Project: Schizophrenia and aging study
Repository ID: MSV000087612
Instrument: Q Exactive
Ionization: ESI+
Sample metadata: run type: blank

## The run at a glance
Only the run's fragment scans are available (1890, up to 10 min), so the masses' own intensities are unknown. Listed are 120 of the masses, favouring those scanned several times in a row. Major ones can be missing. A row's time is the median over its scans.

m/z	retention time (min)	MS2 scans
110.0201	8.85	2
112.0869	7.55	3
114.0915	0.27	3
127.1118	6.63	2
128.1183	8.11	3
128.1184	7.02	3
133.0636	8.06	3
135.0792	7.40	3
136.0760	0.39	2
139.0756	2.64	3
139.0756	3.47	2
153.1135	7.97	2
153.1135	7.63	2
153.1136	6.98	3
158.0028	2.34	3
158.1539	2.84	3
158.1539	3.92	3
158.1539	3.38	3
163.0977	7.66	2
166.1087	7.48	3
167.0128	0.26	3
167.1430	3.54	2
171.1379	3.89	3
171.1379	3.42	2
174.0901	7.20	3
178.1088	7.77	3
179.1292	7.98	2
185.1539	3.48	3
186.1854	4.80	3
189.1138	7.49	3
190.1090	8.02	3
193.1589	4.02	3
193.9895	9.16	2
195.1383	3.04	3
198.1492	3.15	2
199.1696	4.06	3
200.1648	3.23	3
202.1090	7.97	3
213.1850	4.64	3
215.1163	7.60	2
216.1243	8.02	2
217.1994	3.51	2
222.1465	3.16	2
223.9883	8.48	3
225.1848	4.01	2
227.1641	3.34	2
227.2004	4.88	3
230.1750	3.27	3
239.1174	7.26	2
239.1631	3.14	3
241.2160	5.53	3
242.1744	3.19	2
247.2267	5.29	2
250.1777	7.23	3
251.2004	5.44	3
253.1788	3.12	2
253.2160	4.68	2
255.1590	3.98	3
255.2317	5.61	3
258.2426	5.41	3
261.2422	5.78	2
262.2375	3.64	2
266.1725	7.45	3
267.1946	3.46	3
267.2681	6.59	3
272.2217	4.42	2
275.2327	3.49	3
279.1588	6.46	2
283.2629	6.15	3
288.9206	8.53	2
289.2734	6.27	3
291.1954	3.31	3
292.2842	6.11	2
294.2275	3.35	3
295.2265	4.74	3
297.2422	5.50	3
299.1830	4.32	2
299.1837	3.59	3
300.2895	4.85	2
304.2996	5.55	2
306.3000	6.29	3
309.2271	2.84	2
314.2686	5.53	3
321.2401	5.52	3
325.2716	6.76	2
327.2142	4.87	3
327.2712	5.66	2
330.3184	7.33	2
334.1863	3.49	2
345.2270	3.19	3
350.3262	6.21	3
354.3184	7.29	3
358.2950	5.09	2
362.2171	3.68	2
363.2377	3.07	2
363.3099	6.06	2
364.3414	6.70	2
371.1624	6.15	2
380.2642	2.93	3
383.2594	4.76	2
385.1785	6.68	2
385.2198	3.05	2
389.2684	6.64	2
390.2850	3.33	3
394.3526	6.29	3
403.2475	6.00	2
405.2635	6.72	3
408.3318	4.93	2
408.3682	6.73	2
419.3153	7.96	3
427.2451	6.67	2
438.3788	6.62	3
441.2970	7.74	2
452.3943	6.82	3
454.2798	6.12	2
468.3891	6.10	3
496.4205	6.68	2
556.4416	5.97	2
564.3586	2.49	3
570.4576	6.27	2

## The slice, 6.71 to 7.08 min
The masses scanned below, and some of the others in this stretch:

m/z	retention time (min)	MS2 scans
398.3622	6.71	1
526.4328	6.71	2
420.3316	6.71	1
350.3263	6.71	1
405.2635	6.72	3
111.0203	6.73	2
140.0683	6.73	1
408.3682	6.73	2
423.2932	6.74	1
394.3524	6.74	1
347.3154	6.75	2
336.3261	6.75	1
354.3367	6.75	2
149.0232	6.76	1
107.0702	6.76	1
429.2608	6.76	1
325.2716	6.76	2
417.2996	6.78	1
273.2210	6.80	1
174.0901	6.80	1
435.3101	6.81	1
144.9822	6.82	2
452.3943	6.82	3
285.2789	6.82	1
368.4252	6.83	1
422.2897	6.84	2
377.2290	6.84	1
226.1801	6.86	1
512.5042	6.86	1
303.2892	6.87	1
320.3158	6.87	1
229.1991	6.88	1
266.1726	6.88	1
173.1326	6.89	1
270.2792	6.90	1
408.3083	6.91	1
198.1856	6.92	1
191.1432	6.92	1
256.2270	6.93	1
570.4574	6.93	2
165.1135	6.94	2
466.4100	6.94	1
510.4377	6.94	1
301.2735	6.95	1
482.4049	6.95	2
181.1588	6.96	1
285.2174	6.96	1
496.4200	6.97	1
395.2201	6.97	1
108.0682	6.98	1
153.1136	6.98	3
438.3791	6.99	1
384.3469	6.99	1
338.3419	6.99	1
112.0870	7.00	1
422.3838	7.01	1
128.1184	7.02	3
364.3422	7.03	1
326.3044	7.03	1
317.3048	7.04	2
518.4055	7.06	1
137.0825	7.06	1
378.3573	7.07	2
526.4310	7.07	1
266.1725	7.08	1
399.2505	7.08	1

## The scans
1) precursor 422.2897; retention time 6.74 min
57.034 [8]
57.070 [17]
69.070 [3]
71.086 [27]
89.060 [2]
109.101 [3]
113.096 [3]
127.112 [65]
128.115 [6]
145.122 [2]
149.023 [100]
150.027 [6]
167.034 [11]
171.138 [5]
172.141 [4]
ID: C24H40NO5+; most likely C24H36O5 as [M+NH4]+. No structure assigned. Estimated probability 0.90. Likely class: Benzene and substituted derivatives.
Annotated peaks:
57.034 = C3H5O+
57.070 = C4H9+
71.086 = C5H11+
127.112 = C8H15O+
149.023 = C8H5O3+
167.034 = C8H7O4+
171.138 = C10H19O2+

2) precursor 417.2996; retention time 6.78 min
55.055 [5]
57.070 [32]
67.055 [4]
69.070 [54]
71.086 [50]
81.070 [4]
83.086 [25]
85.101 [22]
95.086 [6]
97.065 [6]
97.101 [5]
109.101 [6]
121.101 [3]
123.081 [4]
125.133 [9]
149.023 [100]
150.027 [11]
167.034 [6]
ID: Best ion formula, uncertain: C26H41O4+. Estimated probability 0.57.
Annotated peaks:
55.055 = C4H7+
57.070 = C4H9+
67.055 = C5H7+
69.070 = C5H9+
71.086 = C5H11+
83.086 = C6H11+
85.101 = C6H13+
95.086 = C7H11+
97.065 = C6H9O+
97.101 = C7H13+
109.101 = C8H13+
125.133 = C9H17+
149.023 = C8H5O3+
167.034 = C8H7O4+

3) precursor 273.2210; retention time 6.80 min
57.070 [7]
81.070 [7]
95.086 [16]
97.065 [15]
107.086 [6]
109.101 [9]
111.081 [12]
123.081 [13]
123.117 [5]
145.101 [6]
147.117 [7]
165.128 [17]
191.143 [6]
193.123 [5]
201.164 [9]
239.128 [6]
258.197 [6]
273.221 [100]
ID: Composition C19H29O+; not identified further. Estimated probability 0.99.
Annotated peaks:
57.070 = C4H9+
81.070 = C6H9+
95.086 = C7H11+
97.065 = C6H9O+
107.086 = C8H11+
109.101 = C8H13+
111.081 = C7H11O+
145.101 = C11H13+
147.117 = C11H15+
165.128 = C11H17O+
191.143 = C13H19O+
201.164 = C15H21+
258.197 = C18H26O+•
273.221 = precursor

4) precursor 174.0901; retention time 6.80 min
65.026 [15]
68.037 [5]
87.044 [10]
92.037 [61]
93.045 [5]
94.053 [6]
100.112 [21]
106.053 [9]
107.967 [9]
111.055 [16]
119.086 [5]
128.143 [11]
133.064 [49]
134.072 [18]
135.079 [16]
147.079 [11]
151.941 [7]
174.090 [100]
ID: Precursor loses HCN to 147.079. Small ions: 134.072 C7H8N3+, 119.086 C9H11+, 100.112 C6H14N+.

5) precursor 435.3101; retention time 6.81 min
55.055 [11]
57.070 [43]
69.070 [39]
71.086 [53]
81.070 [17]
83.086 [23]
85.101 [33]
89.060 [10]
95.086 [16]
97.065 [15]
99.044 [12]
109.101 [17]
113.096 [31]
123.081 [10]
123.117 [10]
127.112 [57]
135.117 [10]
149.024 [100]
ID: Best ion formula, uncertain: C26H43O5+. Estimated probability 0.82. Likely class: Benzene and substituted derivatives.
Annotated peaks:
55.055 = C4H7+
57.070 = C4H9+
69.070 = C5H9+
71.086 = C5H11+
81.070 = C6H9+
83.086 = C6H11+
85.101 = C6H13+
95.086 = C7H11+
97.065 = C6H9O+
99.044 = C5H7O2+
109.101 = C8H13+
113.096 = C7H13O+
127.112 = C8H15O+
135.117 = C10H15+
149.024 = C8H5O3+

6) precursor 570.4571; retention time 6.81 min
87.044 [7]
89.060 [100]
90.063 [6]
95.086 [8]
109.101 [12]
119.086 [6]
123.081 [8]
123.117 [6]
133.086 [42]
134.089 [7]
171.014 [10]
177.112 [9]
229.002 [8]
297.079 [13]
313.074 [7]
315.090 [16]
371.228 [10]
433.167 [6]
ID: Best ion formula, uncertain: C29H64NO9+. Estimated probability 0.58.
Annotated peaks:
87.044 = C4H7O2+
89.060 = C4H9O2+
95.086 = C7H11+
109.101 = C8H13+
119.086 = C9H11+
133.086 = C6H13O3+
177.112 = C8H17O4+
371.228 = C16H35O9+

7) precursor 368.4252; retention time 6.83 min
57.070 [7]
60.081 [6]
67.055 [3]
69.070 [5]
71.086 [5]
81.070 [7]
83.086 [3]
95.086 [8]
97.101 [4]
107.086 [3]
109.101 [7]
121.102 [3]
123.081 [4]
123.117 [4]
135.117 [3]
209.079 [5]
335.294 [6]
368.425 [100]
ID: Best ion formula, uncertain: C25H54N+. This scan alone may not settle the call.

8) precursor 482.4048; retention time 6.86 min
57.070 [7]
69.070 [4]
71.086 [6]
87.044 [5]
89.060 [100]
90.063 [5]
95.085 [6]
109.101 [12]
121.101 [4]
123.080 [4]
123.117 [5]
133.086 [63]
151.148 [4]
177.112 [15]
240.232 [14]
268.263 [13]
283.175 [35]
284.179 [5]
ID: C25H56NO7+; most likely C25H52O7 as [M+NH4]+. No structure assigned. Estimated probability 0.83.
Annotated peaks:
57.070 = C4H9+
69.070 = C5H9+
71.086 = C5H11+
87.044 = C4H7O2+
95.085 = C7H11+
109.101 = C8H13+
240.232 = C15H30NO+
283.175 = C12H27O7+
Candidates for C25H52O7 [M+NH4]+, with the chance of each:
CCCCCCCCCCCCCOCCOCCOCCOCCOCCOCCO: 13%
CCCCCCCCCCCC(C)OCCOCCOCCOCCOCCOCCO (in silico): 7%
none of these: 80%

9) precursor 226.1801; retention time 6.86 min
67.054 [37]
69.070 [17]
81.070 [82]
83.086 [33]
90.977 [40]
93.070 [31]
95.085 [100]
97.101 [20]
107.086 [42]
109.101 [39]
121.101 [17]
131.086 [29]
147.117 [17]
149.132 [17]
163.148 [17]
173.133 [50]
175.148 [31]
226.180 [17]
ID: Composition C13H24NO2+; not identified further. Estimated probability 1.00.
Annotated peaks:
67.054 = C5H7+
69.070 = C5H9+
81.070 = C6H9+
83.086 = C6H11+
93.070 = C7H9+
95.085 = C7H11+
97.101 = C7H13+
107.086 = C8H11+
109.101 = C8H13+
131.086 = C10H11+
147.117 = C11H15+
149.132 = C11H17+
163.148 = C12H19+
173.133 = C13H17+
226.180 = precursor

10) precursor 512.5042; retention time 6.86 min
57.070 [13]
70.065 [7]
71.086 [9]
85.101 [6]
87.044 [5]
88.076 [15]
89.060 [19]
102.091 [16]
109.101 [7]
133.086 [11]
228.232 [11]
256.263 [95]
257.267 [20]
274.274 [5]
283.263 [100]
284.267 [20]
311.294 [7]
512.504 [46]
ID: Composition C32H66NO3+; not identified further. Estimated probability 0.94.
Annotated peaks:
57.070 = C4H9+
70.065 = C4H8N+
71.086 = C5H11+
85.101 = C6H13+
87.044 = C4H7O2+
88.076 = C4H10NO+
102.091 = C5H12NO+
109.101 = C8H13+
228.232 = C14H30NO+
256.263 = C16H34NO+
274.274 = C16H36NO2+
283.263 = C18H35O2+
311.294 = C20H39O2+
512.504 = precursor

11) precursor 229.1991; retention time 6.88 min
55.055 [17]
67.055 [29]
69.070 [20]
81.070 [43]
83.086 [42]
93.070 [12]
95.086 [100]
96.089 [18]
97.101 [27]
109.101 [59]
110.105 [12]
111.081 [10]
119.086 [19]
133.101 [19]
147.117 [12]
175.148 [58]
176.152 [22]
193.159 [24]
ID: Composition C13H26NO2+; not identified further. The selected precursor is its M+1 isotope peak. Estimated probability 0.98.

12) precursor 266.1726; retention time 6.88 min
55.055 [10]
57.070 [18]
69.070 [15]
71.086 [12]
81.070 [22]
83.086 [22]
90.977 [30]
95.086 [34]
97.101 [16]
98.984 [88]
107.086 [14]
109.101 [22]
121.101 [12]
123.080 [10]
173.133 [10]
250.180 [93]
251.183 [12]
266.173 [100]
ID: Composition C13H25NNaO3+; not identified further. Another ion of the same compound would help confirm this. Estimated probability 0.92.
Annotated peaks:
55.055 = C4H7+
57.070 = C4H9+
69.070 = C5H9+
71.086 = C5H11+
81.070 = C6H9+
83.086 = C6H11+
95.086 = C7H11+
97.101 = C7H13+
107.086 = C8H11+
109.101 = C8H13+
173.133 = C13H17+
266.173 = precursor

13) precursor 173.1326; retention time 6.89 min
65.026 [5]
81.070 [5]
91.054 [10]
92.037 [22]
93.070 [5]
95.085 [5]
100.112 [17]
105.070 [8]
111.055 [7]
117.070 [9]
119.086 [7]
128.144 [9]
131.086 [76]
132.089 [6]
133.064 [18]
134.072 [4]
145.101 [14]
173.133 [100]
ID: Composition C13H17+; not identified further. Another ion of the same compound would help confirm this. Estimated probability 0.93.
Annotated peaks:
81.070 = C6H9+
91.054 = C7H7+
93.070 = C7H9+
95.085 = C7H11+
105.070 = C8H9+
117.070 = C9H9+
119.086 = C9H11+
131.086 = C10H11+
145.101 = C11H13+
173.133 = precursor

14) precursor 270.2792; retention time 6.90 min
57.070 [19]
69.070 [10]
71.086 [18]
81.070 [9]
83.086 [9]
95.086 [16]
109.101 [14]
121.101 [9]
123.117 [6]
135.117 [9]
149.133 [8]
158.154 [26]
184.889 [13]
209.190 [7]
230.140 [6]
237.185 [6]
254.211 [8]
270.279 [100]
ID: Best ion formula, uncertain: C17H36NO+. Estimated probability 0.83.
Annotated peaks:
57.070 = C4H9+
69.070 = C5H9+
71.086 = C5H11+
81.070 = C6H9+
83.086 = C6H11+
95.086 = C7H11+
109.101 = C8H13+
135.117 = C10H15+
158.154 = C9H20NO+
270.279 = precursor

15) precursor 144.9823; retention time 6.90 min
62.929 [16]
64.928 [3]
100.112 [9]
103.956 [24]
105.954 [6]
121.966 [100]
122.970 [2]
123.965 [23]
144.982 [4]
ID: Reads as inorganic or metal-containing ion. Estimated probability 0.80.

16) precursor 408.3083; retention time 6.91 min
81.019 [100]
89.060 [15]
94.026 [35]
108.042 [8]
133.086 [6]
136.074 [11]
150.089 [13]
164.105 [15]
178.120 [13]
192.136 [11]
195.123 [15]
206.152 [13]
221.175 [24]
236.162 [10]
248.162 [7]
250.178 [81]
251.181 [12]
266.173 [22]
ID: Small ions: 133.086 C6H13O3+, 89.060 C4H9O2+.

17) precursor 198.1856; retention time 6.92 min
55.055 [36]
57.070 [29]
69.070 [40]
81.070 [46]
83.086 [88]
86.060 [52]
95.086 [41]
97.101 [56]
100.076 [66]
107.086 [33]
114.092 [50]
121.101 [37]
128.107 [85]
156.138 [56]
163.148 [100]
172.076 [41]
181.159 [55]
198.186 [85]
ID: Composition C12H24NO+; not identified further. Estimated probability 1.00.
Annotated peaks:
55.055 = C4H7+
57.070 = C4H9+
69.070 = C5H9+
81.070 = C6H9+
83.086 = C6H11+
86.060 = C4H8NO+
95.086 = C7H11+
97.101 = C7H13+
100.076 = C5H10NO+
107.086 = C8H11+
114.092 = C6H12NO+
128.107 = C7H14NO+
156.138 = C9H18NO+
163.148 = C12H19+
181.159 = C12H21O+
198.186 = precursor

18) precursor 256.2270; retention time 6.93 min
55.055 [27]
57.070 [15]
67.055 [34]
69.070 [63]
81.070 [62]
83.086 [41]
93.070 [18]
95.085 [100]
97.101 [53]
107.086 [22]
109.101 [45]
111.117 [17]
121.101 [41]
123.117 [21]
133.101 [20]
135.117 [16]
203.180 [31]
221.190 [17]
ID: Composition C15H30NO2+; not identified further. Estimated probability 1.00.
Annotated peaks:
55.055 = C4H7+
57.070 = C4H9+
67.055 = C5H7+
69.070 = C5H9+
81.070 = C6H9+
83.086 = C6H11+
93.070 = C7H9+
95.085 = C7H11+
97.101 = C7H13+
107.086 = C8H11+
109.101 = C8H13+
111.117 = C8H15+
133.101 = C10H13+
135.117 = C10H15+
203.180 = C15H23+
221.190 = C15H25O+

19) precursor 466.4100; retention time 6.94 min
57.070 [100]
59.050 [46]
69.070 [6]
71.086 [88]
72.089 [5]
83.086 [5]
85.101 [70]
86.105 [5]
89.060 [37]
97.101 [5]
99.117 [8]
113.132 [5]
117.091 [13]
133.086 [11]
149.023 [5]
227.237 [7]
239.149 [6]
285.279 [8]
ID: [M+NH4]+ of C25H52O6; a weak lead is CCCCCCCCCCCCCCCOCCOCCOCCOCCOCCO or something close to it. Estimated probability 0.51. Likely class: Organooxygen compounds.
Annotated peaks:
57.070 = C4H9+
59.050 = C3H7O+
69.070 = C5H9+
71.086 = C5H11+
83.086 = C6H11+
85.101 = C6H13+
97.101 = C7H13+
99.117 = C7H15+
113.132 = C8H17+
117.091 = C6H13O2+
227.237 = C15H31O+
239.149 = C10H23O6+
Candidates for C25H52O6 [M+NH4]+, with the chance of each:
CCCCCCCCCCCCCCCOCCOCCOCCOCCOCCO: 13%
CCCCCCCCCCCCCOCC(C)OCC(C)OCCOCCOCCO: 5%
none of these: 82%

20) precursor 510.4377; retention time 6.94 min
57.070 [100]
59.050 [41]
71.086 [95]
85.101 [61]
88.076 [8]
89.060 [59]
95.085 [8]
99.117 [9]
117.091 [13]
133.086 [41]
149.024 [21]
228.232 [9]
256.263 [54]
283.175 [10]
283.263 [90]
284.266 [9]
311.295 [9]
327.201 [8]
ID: Composition C27H60NO7+; not identified further. Estimated probability 0.99. Likely class: Organooxygen compounds.
Annotated peaks:
57.070 = C4H9+
59.050 = C3H7O+
71.086 = C5H11+
85.101 = C6H13+
95.085 = C7H11+
99.117 = C7H15+
117.091 = C6H13O2+
228.232 = C14H30NO+
256.263 = C16H34NO+
283.175 = C12H27O7+

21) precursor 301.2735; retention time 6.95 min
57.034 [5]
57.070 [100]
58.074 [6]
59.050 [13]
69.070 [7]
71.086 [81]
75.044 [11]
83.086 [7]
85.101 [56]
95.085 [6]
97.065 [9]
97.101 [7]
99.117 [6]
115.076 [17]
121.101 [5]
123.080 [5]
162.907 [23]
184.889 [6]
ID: C18H37O3+; most likely C18H36O3 as [M+H]+. No structure assigned. Estimated probability 0.87.
Annotated peaks:
57.034 = C3H5O+
57.070 = C4H9+
59.050 = C3H7O+
69.070 = C5H9+
71.086 = C5H11+
75.044 = C3H7O2+
83.086 = C6H11+
85.101 = C6H13+
95.085 = C7H11+
97.065 = C6H9O+
97.101 = C7H13+
99.117 = C7H15+
115.076 = C6H11O2+

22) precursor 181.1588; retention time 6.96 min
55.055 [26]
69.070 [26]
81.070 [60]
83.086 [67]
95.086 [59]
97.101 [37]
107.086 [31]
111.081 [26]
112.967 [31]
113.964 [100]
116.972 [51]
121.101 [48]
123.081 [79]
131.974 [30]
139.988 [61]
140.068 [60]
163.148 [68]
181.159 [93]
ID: Best ion formula, uncertain: C12H21O+. Estimated probability 0.89.
Annotated peaks:
55.055 = C4H7+
69.070 = C5H9+
81.070 = C6H9+
83.086 = C6H11+
95.086 = C7H11+
97.101 = C7H13+
107.086 = C8H11+
111.081 = C7H11O+
163.148 = C12H19+
181.159 = precursor

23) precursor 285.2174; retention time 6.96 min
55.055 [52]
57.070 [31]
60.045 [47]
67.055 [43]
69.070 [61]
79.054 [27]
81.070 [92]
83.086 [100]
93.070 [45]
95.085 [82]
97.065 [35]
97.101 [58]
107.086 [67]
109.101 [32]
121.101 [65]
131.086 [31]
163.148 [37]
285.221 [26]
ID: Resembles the [M+H]+ spectrum of FA 12:1 amide of glycine (m/z 256.1907); the precursor differs by +CH3N. Ion C15H29N2O3+, neutral C15H28N2O3. Treat the relationship as a lead only.
Annotated peaks:
55.055 = C4H7+
57.070 = C4H9+
67.055 = C5H7+
69.070 = C5H9+
79.054 = C6H7+
81.070 = C6H9+
83.086 = C6H11+
93.070 = C7H9+
95.085 = C7H11+
97.065 = C6H9O+
97.101 = C7H13+
107.086 = C8H11+
109.101 = C8H13+
163.148 = C12H19+

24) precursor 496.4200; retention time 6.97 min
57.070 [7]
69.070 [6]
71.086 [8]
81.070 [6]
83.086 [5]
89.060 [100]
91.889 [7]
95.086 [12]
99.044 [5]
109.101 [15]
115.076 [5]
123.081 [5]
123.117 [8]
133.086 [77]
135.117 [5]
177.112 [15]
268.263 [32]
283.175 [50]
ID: Best ion formula, uncertain: C26H58NO7+. Estimated probability 0.67.
Annotated peaks:
57.070 = C4H9+
69.070 = C5H9+
71.086 = C5H11+
81.070 = C6H9+
83.086 = C6H11+
95.086 = C7H11+
99.044 = C5H7O2+
109.101 = C8H13+
115.076 = C6H11O2+
135.117 = C10H15+
268.263 = C17H34NO+
283.175 = C12H27O7+

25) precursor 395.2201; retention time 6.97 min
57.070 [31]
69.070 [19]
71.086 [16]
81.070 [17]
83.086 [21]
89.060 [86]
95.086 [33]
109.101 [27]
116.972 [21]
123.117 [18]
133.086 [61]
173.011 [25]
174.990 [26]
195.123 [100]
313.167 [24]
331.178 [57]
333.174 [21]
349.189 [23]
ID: Small ions: 133.086 C6H13O3+, 109.101 C8H13+, 95.086 C7H11+, 89.060 C4H9O2+, 83.086 C6H11+, 81.070 C6H9+, 71.086 C5H11+, 69.070 C5H9+, 57.070 C4H9+. Commonly read as 133.086 (polyethylene glycol unit), 89.060 (polyethylene glycol unit), though other structures fit.

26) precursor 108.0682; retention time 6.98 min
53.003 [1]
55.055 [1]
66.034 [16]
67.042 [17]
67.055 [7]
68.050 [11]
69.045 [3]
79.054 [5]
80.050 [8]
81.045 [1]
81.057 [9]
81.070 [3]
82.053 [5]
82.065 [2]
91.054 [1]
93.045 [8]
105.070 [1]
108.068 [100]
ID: Precursor loses HCN to 81.057. Small ions: 93.045 C5H5N2+, 81.045 C4H5N2+, 80.050 C5H6N+, 79.054 C6H7+, 69.045 C3H5N2+, 68.050 C4H6N+, 67.055 C5H7+, 66.034 C4H4N+, 55.055 C4H7+.

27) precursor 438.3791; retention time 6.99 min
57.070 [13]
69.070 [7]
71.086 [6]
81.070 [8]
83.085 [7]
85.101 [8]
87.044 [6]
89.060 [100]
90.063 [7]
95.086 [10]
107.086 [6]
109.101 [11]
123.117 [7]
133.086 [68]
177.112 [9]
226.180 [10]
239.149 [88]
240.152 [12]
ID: C23H52NO6+; most likely C23H48O6 as [M+NH4]+. No structure assigned. Estimated probability 0.86. Likely class: Organooxygen compounds.
Annotated peaks:
57.070 = C4H9+
69.070 = C5H9+
71.086 = C5H11+
81.070 = C6H9+
83.085 = C6H11+
85.101 = C6H13+
87.044 = C4H7O2+
95.086 = C7H11+
107.086 = C8H11+
109.101 = C8H13+
226.180 = C13H24NO2+
239.149 = C10H23O6+
Candidates for C23H48O6 [M+NH4]+, with the chance of each:
2-[2-[2-[2-(2-tridecoxyethoxy)ethoxy]ethoxy]ethoxy]ethanol, CCCCCCCCCCCCCOCCOCCOCCOCCOCCO: 13%
CCCCCCCCCCCC(C)OCCOCCOCCOCCOCCO (in silico): 8%
CCCCCCCC(CCCCC)OCCOCCOCCOCCOCCO: 3%
none of these: 76%

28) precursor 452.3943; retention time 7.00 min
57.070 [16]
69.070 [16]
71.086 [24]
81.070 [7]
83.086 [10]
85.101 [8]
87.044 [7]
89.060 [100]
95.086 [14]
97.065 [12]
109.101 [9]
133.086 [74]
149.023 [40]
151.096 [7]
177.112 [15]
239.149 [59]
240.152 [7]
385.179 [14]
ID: [M+NH4]+ of C24H50O6; a weak lead is CCCCCCCCCCCCCCOCCOCCOCCOCCOCCO or something close to it. Estimated probability 0.52. Likely class: Organooxygen compounds.
Annotated peaks:
57.070 = C4H9+
69.070 = C5H9+
71.086 = C5H11+
81.070 = C6H9+
83.086 = C6H11+
85.101 = C6H13+
87.044 = C4H7O2+
95.086 = C7H11+
97.065 = C6H9O+
109.101 = C8H13+
151.096 = C6H15O4+
239.149 = C10H23O6+
Candidates for C24H50O6 [M+NH4]+, with the chance of each:
CCCCCCCCCCCCCCOCCOCCOCCOCCOCCO: 32%
none of these: 68%

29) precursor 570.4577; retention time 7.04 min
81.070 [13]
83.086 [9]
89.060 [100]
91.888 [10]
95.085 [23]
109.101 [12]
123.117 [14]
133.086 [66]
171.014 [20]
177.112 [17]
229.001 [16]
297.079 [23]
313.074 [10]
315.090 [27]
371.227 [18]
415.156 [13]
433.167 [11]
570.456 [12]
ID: Best ion formula, uncertain: C29H64NO9+. Estimated probability 0.58.
Annotated peaks:
81.070 = C6H9+
83.086 = C6H11+
89.060 = C4H9O2+
95.085 = C7H11+
109.101 = C8H13+
133.086 = C6H13O3+
177.112 = C8H17O4+
371.227 = C16H35O9+
570.456 = precursor

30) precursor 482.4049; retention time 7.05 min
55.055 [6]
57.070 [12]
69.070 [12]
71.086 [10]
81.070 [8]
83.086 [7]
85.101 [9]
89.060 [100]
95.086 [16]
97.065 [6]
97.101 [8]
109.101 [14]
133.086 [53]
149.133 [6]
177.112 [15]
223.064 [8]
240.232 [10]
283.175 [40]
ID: C25H56NO7+; most likely C25H52O7 as [M+NH4]+. No structure assigned. Estimated probability 0.83.
Annotated peaks:
55.055 = C4H7+
57.070 = C4H9+
69.070 = C5H9+
71.086 = C5H11+
81.070 = C6H9+
83.086 = C6H11+
85.101 = C6H13+
95.086 = C7H11+
97.065 = C6H9O+
97.101 = C7H13+
109.101 = C8H13+
149.133 = C11H17+
240.232 = C15H30NO+
283.175 = C12H27O7+
Candidates for C25H52O7 [M+NH4]+, with the chance of each:
CCCCCCCCCCCCCOCCOCCOCCOCCOCCOCCO: 13%
CCCCCCCCCCCC(C)OCCOCCOCCOCCOCCOCCO (in silico): 7%
none of these: 80%

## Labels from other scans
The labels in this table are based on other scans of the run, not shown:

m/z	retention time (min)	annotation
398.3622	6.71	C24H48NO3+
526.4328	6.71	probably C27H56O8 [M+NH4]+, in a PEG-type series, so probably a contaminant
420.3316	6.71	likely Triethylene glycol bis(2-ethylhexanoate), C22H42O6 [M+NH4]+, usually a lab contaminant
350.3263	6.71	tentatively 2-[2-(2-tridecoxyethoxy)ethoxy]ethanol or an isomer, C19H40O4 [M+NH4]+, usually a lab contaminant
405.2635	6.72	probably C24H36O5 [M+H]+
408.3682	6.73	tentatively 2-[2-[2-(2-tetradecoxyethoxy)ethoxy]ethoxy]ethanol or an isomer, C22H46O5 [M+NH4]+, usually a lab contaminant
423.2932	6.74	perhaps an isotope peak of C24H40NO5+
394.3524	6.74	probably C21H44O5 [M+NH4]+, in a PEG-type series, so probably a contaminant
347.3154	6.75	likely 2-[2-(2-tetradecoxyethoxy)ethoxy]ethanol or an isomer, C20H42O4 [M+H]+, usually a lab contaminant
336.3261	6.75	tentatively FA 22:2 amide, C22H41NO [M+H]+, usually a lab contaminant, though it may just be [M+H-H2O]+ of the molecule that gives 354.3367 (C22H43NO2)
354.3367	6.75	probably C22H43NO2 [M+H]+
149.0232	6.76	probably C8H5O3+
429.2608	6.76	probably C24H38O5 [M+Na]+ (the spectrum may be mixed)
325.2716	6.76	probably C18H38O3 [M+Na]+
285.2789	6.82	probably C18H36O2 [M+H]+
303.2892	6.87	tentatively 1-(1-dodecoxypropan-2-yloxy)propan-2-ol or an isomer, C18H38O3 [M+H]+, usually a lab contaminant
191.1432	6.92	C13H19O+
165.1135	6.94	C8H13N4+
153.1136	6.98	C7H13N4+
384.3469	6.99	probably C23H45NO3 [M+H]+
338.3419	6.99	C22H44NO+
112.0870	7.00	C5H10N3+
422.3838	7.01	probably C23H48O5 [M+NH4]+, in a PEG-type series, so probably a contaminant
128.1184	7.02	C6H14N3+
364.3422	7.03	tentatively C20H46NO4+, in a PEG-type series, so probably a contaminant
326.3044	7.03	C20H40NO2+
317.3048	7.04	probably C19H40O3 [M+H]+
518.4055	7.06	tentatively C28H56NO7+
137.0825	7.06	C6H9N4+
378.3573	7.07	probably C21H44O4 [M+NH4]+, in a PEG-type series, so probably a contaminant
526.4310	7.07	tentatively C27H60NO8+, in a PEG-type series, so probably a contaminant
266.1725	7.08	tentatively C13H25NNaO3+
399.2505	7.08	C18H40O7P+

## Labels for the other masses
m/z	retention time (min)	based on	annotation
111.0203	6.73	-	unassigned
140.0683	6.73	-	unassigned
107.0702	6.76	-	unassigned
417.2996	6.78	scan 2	tentatively C26H41O4+
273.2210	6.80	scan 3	C19H29O+
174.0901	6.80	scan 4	unassigned
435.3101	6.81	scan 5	tentatively C26H43O5+
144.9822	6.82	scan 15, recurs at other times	probably an inorganic or metal-containing ion (perhaps background, or a peak's tail)
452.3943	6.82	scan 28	tentatively CCCCCCCCCCCCCCOCCOCCOCCOCCOCCO or an isomer, C24H50O6 [M+NH4]+, usually a lab contaminant
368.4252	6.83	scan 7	tentatively C25H54N+
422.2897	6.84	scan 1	probably C24H36O5 [M+NH4]+
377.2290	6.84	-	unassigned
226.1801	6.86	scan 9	C13H24NO2+
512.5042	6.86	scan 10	C32H66NO3+
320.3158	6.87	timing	probably [M+NH4]+ of the molecule that gives 303.2892 (tentatively 1-(1-dodecoxypropan-2-yloxy)propan-2-ol or an isomer), usually a lab contaminant
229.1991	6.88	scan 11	perhaps an isotope peak of C13H26NO2+
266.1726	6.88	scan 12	probably C13H25NNaO3+
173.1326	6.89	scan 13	probably C13H17+
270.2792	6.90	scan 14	tentatively C17H36NO+
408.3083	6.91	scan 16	unassigned
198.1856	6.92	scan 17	C12H24NO+
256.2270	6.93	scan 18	C15H30NO2+
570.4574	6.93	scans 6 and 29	tentatively C29H64NO9+, in a PEG-type series, so probably a contaminant
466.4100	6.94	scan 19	tentatively CCCCCCCCCCCCCCCOCCOCCOCCOCCOCCO or an isomer, C25H52O6 [M+NH4]+, usually a lab contaminant
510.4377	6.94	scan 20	C27H60NO7+, in a PEG-type series, so probably a contaminant
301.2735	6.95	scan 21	probably C18H36O3 [M+H]+
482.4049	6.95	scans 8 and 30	probably C25H52O7 [M+NH4]+, in a PEG-type series, so probably a contaminant
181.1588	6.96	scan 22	tentatively C12H21O+
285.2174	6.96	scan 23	probably C15H28N2O3 [M+H]+
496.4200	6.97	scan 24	tentatively C26H58NO7+, in a PEG-type series, so probably a contaminant
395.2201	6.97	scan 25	unassigned
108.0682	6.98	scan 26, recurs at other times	unassigned (perhaps background, or a peak's tail)
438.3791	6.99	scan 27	probably C23H48O6 [M+NH4]+, in a PEG-type series, so probably a contaminant

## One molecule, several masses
- At 6.87 min, 2 masses probably come from one molecule, tentatively 1-(1-dodecoxypropan-2-yloxy)propan-2-ol or an isomer (C18H38O3), usually a lab contaminant: 303.2892 [M+H]+ and 320.3158 [M+NH4]+.